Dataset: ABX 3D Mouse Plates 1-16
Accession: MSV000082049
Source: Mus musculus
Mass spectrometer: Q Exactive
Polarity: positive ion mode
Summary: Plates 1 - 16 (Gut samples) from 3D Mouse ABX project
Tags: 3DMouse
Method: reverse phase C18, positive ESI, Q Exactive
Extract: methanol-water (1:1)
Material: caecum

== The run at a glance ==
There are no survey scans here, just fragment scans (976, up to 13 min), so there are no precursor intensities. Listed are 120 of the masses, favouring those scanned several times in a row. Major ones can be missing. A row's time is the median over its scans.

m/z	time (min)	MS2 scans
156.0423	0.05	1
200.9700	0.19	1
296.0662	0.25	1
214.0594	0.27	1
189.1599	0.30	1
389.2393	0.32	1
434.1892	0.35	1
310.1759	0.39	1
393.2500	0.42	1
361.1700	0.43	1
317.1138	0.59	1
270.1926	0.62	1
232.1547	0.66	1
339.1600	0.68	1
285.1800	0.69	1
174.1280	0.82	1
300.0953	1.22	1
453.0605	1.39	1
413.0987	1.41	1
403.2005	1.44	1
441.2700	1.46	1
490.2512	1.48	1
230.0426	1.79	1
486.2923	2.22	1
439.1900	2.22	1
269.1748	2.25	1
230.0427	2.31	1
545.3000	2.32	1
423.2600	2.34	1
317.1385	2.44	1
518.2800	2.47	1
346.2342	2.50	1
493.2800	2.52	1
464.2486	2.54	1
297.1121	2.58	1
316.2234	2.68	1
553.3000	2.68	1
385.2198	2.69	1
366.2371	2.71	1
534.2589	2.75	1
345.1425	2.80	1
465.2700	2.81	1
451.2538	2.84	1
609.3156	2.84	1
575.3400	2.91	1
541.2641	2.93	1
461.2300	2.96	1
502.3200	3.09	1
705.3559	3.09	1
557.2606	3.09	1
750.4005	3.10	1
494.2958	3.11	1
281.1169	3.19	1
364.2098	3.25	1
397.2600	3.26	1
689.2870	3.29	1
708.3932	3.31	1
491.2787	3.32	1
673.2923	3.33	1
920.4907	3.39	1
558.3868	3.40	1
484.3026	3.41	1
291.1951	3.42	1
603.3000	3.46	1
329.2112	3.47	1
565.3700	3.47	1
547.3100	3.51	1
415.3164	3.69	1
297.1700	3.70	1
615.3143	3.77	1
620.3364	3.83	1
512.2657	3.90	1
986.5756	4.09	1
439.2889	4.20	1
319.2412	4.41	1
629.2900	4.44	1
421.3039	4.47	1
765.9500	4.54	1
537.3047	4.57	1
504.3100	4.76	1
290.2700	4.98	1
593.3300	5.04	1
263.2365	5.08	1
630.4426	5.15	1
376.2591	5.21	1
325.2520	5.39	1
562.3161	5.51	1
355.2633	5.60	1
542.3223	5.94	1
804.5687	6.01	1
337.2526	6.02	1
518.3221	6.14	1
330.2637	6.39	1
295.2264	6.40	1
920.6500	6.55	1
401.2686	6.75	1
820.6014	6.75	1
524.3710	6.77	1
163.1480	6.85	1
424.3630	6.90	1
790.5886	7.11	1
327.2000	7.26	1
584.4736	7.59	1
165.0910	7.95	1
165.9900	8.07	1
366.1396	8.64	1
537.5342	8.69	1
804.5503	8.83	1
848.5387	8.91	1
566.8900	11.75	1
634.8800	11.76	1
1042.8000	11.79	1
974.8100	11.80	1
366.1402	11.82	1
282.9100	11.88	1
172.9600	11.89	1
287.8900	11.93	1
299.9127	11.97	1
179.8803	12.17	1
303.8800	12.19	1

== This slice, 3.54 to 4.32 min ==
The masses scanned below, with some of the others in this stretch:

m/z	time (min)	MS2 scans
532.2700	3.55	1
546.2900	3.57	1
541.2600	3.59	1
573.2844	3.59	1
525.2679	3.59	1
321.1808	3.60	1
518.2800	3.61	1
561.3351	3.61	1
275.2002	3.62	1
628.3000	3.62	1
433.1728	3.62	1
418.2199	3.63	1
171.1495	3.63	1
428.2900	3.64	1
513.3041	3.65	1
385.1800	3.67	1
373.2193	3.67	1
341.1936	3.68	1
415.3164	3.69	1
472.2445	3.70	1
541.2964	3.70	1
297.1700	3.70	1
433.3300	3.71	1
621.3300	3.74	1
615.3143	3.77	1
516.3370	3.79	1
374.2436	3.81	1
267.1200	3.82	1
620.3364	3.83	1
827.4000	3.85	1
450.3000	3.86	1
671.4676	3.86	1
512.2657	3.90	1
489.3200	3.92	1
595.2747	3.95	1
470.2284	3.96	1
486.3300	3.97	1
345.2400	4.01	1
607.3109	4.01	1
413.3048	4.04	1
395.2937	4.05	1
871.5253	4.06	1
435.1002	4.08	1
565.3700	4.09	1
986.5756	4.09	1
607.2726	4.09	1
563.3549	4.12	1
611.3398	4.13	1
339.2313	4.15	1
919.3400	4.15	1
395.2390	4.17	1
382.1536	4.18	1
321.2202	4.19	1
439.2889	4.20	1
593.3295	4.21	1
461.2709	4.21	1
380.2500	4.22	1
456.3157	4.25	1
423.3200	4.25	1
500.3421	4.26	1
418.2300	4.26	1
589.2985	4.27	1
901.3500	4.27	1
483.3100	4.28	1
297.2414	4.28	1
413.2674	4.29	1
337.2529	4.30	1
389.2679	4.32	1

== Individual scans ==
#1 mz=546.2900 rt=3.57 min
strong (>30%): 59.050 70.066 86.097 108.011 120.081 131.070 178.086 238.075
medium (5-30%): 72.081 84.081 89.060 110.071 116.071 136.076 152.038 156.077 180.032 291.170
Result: Low-mass fragments fit 136.076 C8H10NO+, 120.081 C8H10N+, 116.071 C5H10NO2+, 89.060 C4H9O2+, 86.097 C5H12N+, 84.081 C5H10N+, 72.081 C4H10N+, 70.066 C4H8N+, 59.050 C3H7O+.

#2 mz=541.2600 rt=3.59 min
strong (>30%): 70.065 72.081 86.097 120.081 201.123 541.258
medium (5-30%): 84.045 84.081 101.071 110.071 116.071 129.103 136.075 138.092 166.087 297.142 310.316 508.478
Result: Low-mass fragments fit 166.087 C9H12NO2+, 129.103 C6H13N2O+, 120.081 C8H10N+, 116.071 C5H10NO2+, 110.071 C5H8N3+, 101.071 C4H9N2O+, 86.097 C5H12N+, 84.081 C5H10N+, 84.045 C4H6NO+, 72.081 C4H10N+, 70.065 C4H8N+.

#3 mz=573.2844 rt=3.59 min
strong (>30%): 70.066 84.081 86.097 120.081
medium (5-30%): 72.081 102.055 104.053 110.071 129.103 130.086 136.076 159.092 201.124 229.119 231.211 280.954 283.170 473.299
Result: Low-mass fragments fit 159.092 C10H11N2+, 136.076 C8H10NO+, 129.103 C6H13N2O+, 120.081 C8H10N+, 102.055 C4H8NO2+, 86.097 C5H12N+, 84.081 C5H10N+, 72.081 C4H10N+, 70.066 C4H8N+.

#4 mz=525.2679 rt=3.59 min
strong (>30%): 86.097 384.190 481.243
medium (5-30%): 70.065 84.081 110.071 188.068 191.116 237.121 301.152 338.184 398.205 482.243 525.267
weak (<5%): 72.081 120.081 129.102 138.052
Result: C26H38N4NaO6+; most likely C26H38N4O6 as [M+Na]+. No structure assigned. Another ion of the same compound would help confirm this. (p = 0.88).
Assigned peaks: 70.065 = C4H8N+; 72.081 = C4H10N+; 84.081 = C5H10N+; 86.097 = C5H12N+; 110.071 = C5H8N3+; 120.081 = C8H10N+; 129.102 = C6H13N2O+; 191.116 = C9H16N2NaO+; 237.121 = C10H18N2NaO3+; 338.184 = C18H25N3NaO2+; 398.205 = C20H29N3NaO4+; 525.267 = precursor

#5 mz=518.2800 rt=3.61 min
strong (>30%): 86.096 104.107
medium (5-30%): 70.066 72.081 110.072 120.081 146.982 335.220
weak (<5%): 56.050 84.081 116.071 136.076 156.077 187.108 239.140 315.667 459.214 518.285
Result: Low-mass fragments fit 120.081 C8H10N+, 104.107 C5H14NO+, 86.096 C5H12N+, 72.081 C4H10N+, 70.066 C4H8N+.

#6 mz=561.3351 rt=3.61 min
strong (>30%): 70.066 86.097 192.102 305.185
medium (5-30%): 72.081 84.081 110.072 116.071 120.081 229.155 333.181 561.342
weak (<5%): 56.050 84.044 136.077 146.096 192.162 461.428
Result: Low-mass fragments fit 120.081 C8H10N+, 116.071 C5H10NO2+, 86.097 C5H12N+, 84.081 C5H10N+, 72.081 C4H10N+, 70.066 C4H8N+. Tentative formulas, best first: C31H49N2O5S+, score 0.10.

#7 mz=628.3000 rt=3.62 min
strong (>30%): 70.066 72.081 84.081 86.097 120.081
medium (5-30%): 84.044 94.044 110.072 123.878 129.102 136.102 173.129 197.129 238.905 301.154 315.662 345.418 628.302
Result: Low-mass fragments fit 120.081 C8H10N+, 86.097 C5H12N+, 84.081 C5H10N+, 84.044 C4H6NO+, 72.081 C4H10N+, 70.066 C4H8N+.

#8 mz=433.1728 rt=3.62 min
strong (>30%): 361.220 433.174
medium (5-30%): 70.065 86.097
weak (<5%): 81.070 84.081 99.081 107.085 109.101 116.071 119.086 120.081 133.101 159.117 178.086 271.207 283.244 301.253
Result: Best ion formula, uncertain: C23H26N2NaO5+. A better scan would help confirm this.

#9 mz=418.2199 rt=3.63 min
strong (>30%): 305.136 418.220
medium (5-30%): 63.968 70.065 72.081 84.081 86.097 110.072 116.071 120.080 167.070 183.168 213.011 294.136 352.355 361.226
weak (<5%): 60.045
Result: Low-mass fragments fit 120.080 C8H10N+, 116.071 C5H10NO2+, 86.097 C5H12N+, 84.081 C5H10N+, 72.081 C4H10N+, 70.065 C4H8N+, 60.045 C2H6NO+. Tentative formulas, best first: C21H33NNaO6+, score 0.09.

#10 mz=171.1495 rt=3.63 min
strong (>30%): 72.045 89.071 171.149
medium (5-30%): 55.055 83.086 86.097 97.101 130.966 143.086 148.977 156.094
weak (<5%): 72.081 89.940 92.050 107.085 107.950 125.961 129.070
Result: C9H19N2O+; most likely C9H18N2O as [M+H]+. No structure assigned. (p = 0.88).
Assigned peaks: 55.055 = C4H7+; 72.045 = C3H6NO+ (C6H13N lost); 83.086 = C6H11+ (C3H8N2O lost); 86.097 = C5H12N+ (C4H7NO lost); 89.071 = C3H9N2O+ (C6H10 lost); 97.101 = C7H13+ (C2H6N2O lost); 171.149 = precursor
Chance of each structure for C9H18N2O [M+H]+: 3-Cyclohexyl-1,1-dimethylurea, CN(C)C(=O)NC1CCCCC1: 0.27; other: 0.73

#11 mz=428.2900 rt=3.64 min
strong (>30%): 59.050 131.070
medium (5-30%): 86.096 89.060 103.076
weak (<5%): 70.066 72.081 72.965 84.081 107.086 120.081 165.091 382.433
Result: Tentative formulas, best first: C25H38N3O3+, score 0.67. If right, neutral C25H37N3O3, [M+H]+. Assuming C25H38N3O3+: fragments: 131.070 C6H11O3+, 103.076 C5H11O2+, 86.096 C5H12N+, 72.081 C4H10N+, 59.050 C3H7O+.

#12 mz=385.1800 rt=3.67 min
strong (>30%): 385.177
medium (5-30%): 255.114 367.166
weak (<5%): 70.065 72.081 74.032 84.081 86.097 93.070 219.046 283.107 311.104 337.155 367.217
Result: Low-mass fragments fit 93.070 C7H9+, 86.097 C5H12N+, 84.081 C5H10N+, 72.081 C4H10N+, 70.065 C4H8N+.

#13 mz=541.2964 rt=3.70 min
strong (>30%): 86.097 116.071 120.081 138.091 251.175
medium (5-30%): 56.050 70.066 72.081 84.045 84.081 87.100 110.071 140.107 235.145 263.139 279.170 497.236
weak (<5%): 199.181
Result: Low-mass fragments fit 120.081 C8H10N+, 116.071 C5H10NO2+, 110.071 C5H8N3+, 86.097 C5H12N+, 84.081 C5H10N+, 84.045 C4H6NO+, 72.081 C4H10N+, 70.066 C4H8N+, 56.050 C3H6N+. Tentative formulas, best first: C23H45N2O12+, score 0.26.

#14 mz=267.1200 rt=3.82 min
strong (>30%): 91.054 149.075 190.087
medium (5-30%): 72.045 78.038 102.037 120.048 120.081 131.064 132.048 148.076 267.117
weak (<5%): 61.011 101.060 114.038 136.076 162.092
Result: Low-mass fragments fit 120.081 C8H10N+, 91.054 C7H7+, 72.045 C3H6NO+.

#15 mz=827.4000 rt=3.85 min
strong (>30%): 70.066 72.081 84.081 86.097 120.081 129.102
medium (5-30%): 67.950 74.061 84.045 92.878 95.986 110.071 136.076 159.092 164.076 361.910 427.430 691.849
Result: Low-mass fragments fit 159.092 C10H11N2+, 120.081 C8H10N+, 110.071 C5H8N3+, 86.097 C5H12N+, 84.081 C5H10N+, 84.045 C4H6NO+, 74.061 C3H8NO+, 72.081 C4H10N+, 70.066 C4H8N+.

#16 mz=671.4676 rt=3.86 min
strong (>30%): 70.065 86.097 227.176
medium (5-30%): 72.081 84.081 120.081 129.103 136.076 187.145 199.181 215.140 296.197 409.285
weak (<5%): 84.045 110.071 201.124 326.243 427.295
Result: Low-mass fragments fit 129.103 C6H13N2O+, 120.081 C8H10N+, 86.097 C5H12N+, 84.081 C5H10N+, 72.081 C4H10N+, 70.065 C4H8N+.

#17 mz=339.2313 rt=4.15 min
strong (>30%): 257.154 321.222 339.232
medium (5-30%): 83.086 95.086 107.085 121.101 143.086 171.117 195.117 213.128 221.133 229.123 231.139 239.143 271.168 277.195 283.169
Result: Best ion formula, uncertain: C23H31O2+. (p = 0.81).
Assigned peaks: 83.086 = C6H11+; 95.086 = C7H11+; 107.085 = C8H11+; 121.101 = C9H13+; 143.086 = C11H11+; 171.117 = C13H15+; 195.117 = C15H15+; 213.128 = C15H17O+; 221.133 = C17H17+; 229.123 = C15H17O2+; 231.139 = C15H19O2+; 239.143 = C17H19O+; 257.154 = C17H21O2+ (C6H10 lost); 271.168 = C18H23O2+ (C5H8 lost); 277.195 = C21H25+ (C2H6O2 lost); 283.169 = C19H23O2+ (C4H8 lost); 321.222 = C23H29O+ (H2O lost); 339.232 = precursor

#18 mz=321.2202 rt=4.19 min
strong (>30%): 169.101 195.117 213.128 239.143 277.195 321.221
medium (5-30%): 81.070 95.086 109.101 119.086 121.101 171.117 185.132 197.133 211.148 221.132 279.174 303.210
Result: Best ion formula, uncertain: C23H29O+. (p = 0.75).
Assigned peaks: 81.070 = C6H9+; 95.086 = C7H11+; 109.101 = C8H13+; 119.086 = C9H11+; 121.101 = C9H13+; 169.101 = C13H13+; 171.117 = C13H15+; 185.132 = C14H17+; 195.117 = C15H15+; 197.133 = C15H17+; 211.148 = C16H19+; 213.128 = C15H17O+; 221.132 = C17H17+; 239.143 = C17H19O+ (C6H10 lost); 277.195 = C21H25+ (C2H4O lost); 279.174 = C20H23O+ (C3H6 lost); 303.210 = C23H27+ (H2O lost); 321.221 = precursor
Chance of each structure for C23H28O [M+H]+: CC1=CC2=CCC3=C(CCC45C(=O)CCC4(C)CC=C35)C2(C)CC1: 0.10; other: 0.90

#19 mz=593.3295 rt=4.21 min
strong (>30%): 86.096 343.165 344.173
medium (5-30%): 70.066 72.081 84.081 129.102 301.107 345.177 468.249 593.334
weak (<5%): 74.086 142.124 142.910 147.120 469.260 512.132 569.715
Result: C33H45N4O6+; most likely C33H44N4O6 as [M+H]+. No structure assigned. (p = 0.71).
Assigned peaks: 70.066 = C4H8N+; 72.081 = C4H10N+; 84.081 = C5H10N+; 86.096 = C5H12N+; 129.102 = C6H13N2O+; 301.107 = C17H17O5+; 343.165 = C19H23N2O4+; 344.173 = C19H24N2O4+•; 468.249 = C26H34N3O5+; 469.260 = C28H37O6+; 593.334 = precursor
Chance of each structure for C33H44N4O6 [M+H]+: CCC1=C(C)C(Cc2[nH]c(C=C3N=C(CC4NC(=O)C(C)C4CC)C(C)=C3CCC(=O)O)c(CCC(=O)O)c2C)NC1=O (in silico): 0.16; other: 0.84

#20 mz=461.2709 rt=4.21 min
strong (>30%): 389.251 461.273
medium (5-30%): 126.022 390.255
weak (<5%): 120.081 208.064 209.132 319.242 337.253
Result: C21H42NaO9+; most likely C21H42O9 as [M+Na]+. No structure assigned. A better scan would help confirm this. (p = 0.87).
Assigned peaks: 389.251 = C18H38NaO7+ (C3H4O2 lost); 461.273 = precursor
Chance of each structure for C21H42O9 [M+Na]+: CCCCCCOCCOCCOCCOCCOCCOCCOCCC(=O)O: 0.31; CC(O)COC(C)COC(C)COC(C)COC(C)COC(C)COCCC(=O)O: 0.14; other: 0.55

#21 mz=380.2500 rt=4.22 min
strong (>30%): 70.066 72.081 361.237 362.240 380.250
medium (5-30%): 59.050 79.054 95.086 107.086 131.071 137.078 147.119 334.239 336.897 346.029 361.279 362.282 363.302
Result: Losses from the precursor: H2O to 362.240. Low-mass fragments fit 131.071 C6H11O3+, 107.086 C8H11+, 95.086 C7H11+, 79.054 C6H7+, 72.081 C4H10N+, 70.066 C4H8N+, 59.050 C3H7O+.

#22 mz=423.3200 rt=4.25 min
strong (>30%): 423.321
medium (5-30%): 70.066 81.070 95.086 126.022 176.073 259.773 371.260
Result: The ion is C22H44N2NaO4+. Another ion of the same compound would help confirm this.

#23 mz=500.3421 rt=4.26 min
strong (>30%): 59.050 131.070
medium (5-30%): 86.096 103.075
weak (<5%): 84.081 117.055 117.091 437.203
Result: C23H50NO10+; most likely C23H46O10 as [M+NH4]+. No structure assigned. A better scan would help confirm this. (p = 0.74).
Assigned peaks: 59.050 = C3H7O+; 103.075 = C5H11O2+; 131.070 = C6H11O3+

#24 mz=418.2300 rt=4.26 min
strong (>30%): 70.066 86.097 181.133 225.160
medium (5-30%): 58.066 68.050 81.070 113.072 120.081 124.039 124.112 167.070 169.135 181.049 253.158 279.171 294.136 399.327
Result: Low-mass fragments fit 169.135 C9H17N2O+, 124.112 C8H14N+, 120.081 C8H10N+, 113.072 C5H9N2O+, 86.097 C5H12N+, 81.070 C6H9+, 70.066 C4H8N+, 68.050 C4H6N+, 58.066 C3H8N+.

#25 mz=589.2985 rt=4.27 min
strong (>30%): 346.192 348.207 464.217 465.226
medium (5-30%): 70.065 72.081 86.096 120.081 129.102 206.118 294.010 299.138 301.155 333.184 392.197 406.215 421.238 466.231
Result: Best ion formula, uncertain: C33H41N4O6+. (p = 0.59).
Assigned peaks: 70.065 = C4H8N+; 72.081 = C4H10N+; 86.096 = C5H12N+; 120.081 = C8H10N+; 129.102 = C6H13N2O+; 206.118 = C12H16NO2+; 299.138 = C17H19N2O3+; 301.155 = C17H21N2O3+; 333.184 = C23H25O2+; 346.192 = C22H24N3O+; 348.207 = C22H26N3O+; 392.197 = C23H26N3O3+; 464.217 = C26H30N3O5+; 465.226 = C28H33O6+
Chance of each structure for C33H40N4O6 [M+H]+: CC=C1C(=CC2=NC(=Cc3[nH]c(CC4NC(=O)C(CC)=C4C)c(C)c3CCC(=O)O)C(CCC(=O)O)=C2C)NC(=O)C1C (in silico): 0.11; other: 0.89

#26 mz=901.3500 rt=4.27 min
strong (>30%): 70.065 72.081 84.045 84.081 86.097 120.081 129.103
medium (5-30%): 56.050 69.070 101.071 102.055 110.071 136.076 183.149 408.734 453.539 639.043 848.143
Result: Low-mass fragments fit 136.076 C8H10NO+, 129.103 C6H13N2O+, 120.081 C8H10N+, 102.055 C4H8NO2+, 101.071 C4H9N2O+, 86.097 C5H12N+, 84.081 C5H10N+, 84.045 C4H6NO+, 72.081 C4H10N+, 70.065 C4H8N+, 69.070 C5H9+, 56.050 C3H6N+.

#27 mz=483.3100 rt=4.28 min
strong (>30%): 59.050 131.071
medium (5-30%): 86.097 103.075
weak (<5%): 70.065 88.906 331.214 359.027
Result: Low-mass fragments fit 131.071 C6H11O3+, 86.097 C5H12N+, 59.050 C3H7O+.

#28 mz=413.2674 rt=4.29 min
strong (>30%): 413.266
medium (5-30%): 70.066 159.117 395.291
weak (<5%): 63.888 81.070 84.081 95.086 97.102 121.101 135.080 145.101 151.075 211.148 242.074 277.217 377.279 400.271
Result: Low-mass fragments fit 159.117 C12H15+, 145.101 C11H13+, 121.101 C9H13+, 97.102 C7H13+, 95.086 C7H11+, 84.081 C5H10N+, 81.070 C6H9+, 70.066 C4H8N+.

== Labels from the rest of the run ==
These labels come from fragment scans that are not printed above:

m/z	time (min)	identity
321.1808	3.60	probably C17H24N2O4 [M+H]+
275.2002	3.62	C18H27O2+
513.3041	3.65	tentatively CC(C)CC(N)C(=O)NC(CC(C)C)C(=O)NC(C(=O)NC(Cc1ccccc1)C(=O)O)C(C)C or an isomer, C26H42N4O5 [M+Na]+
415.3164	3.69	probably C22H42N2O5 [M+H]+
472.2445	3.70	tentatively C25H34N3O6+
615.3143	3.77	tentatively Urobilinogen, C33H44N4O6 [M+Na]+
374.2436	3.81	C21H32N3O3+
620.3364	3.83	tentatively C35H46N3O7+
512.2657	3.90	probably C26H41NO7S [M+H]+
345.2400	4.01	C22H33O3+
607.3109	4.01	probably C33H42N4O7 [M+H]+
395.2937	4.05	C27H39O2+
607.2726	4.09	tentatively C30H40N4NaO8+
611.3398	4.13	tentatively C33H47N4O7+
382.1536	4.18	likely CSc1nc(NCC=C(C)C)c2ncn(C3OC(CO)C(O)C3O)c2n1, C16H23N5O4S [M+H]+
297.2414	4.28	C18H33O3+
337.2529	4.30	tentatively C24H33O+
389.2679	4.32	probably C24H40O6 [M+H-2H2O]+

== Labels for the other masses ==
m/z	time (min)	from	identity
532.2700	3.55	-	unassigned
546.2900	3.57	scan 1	unassigned
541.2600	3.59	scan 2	unassigned
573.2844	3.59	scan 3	unassigned
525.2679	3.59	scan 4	probably C26H38N4O6 [M+Na]+
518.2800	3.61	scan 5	unassigned
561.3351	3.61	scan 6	unassigned
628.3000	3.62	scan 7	unassigned
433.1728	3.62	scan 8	tentatively C23H26N2NaO5+
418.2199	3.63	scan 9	unassigned
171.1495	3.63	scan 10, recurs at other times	probably C9H18N2O [M+H]+ (perhaps background, or a peak's tail)
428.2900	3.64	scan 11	unassigned
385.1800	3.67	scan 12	unassigned
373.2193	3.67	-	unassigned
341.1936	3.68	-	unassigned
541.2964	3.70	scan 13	unassigned
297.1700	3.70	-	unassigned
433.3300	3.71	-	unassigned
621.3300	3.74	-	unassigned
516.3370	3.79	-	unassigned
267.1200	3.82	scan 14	unassigned
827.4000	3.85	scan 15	unassigned
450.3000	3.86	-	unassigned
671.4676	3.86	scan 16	unassigned
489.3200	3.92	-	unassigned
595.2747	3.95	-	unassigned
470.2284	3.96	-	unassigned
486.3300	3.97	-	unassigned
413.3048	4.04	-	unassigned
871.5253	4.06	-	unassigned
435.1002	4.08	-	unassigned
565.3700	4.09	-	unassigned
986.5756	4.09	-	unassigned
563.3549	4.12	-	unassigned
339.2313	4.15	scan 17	tentatively C23H31O2+
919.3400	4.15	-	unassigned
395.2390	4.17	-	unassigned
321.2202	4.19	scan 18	tentatively C23H29O+
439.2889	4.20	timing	probably [M+H]+ of the molecule that gives 461.2709 (C21H42O9)
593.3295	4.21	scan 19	probably C33H44N4O6 [M+H]+
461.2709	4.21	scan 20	probably C21H42O9 [M+Na]+
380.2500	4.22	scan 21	unassigned
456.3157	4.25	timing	probably [M+NH4]+ of the molecule that gives 461.2709 (C21H42O9)
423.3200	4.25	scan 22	probably C22H44N2NaO4+
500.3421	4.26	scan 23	probably C23H46O10 [M+NH4]+
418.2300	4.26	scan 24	unassigned
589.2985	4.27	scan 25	tentatively C33H41N4O6+
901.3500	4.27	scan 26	unassigned
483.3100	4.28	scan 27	unassigned
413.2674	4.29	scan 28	unassigned

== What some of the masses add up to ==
- At 4.21 min, 3 masses probably come from one molecule, C21H42O9: 461.2709 [M+Na]+, 439.2889 [M+H]+ and 456.3157 [M+NH4]+.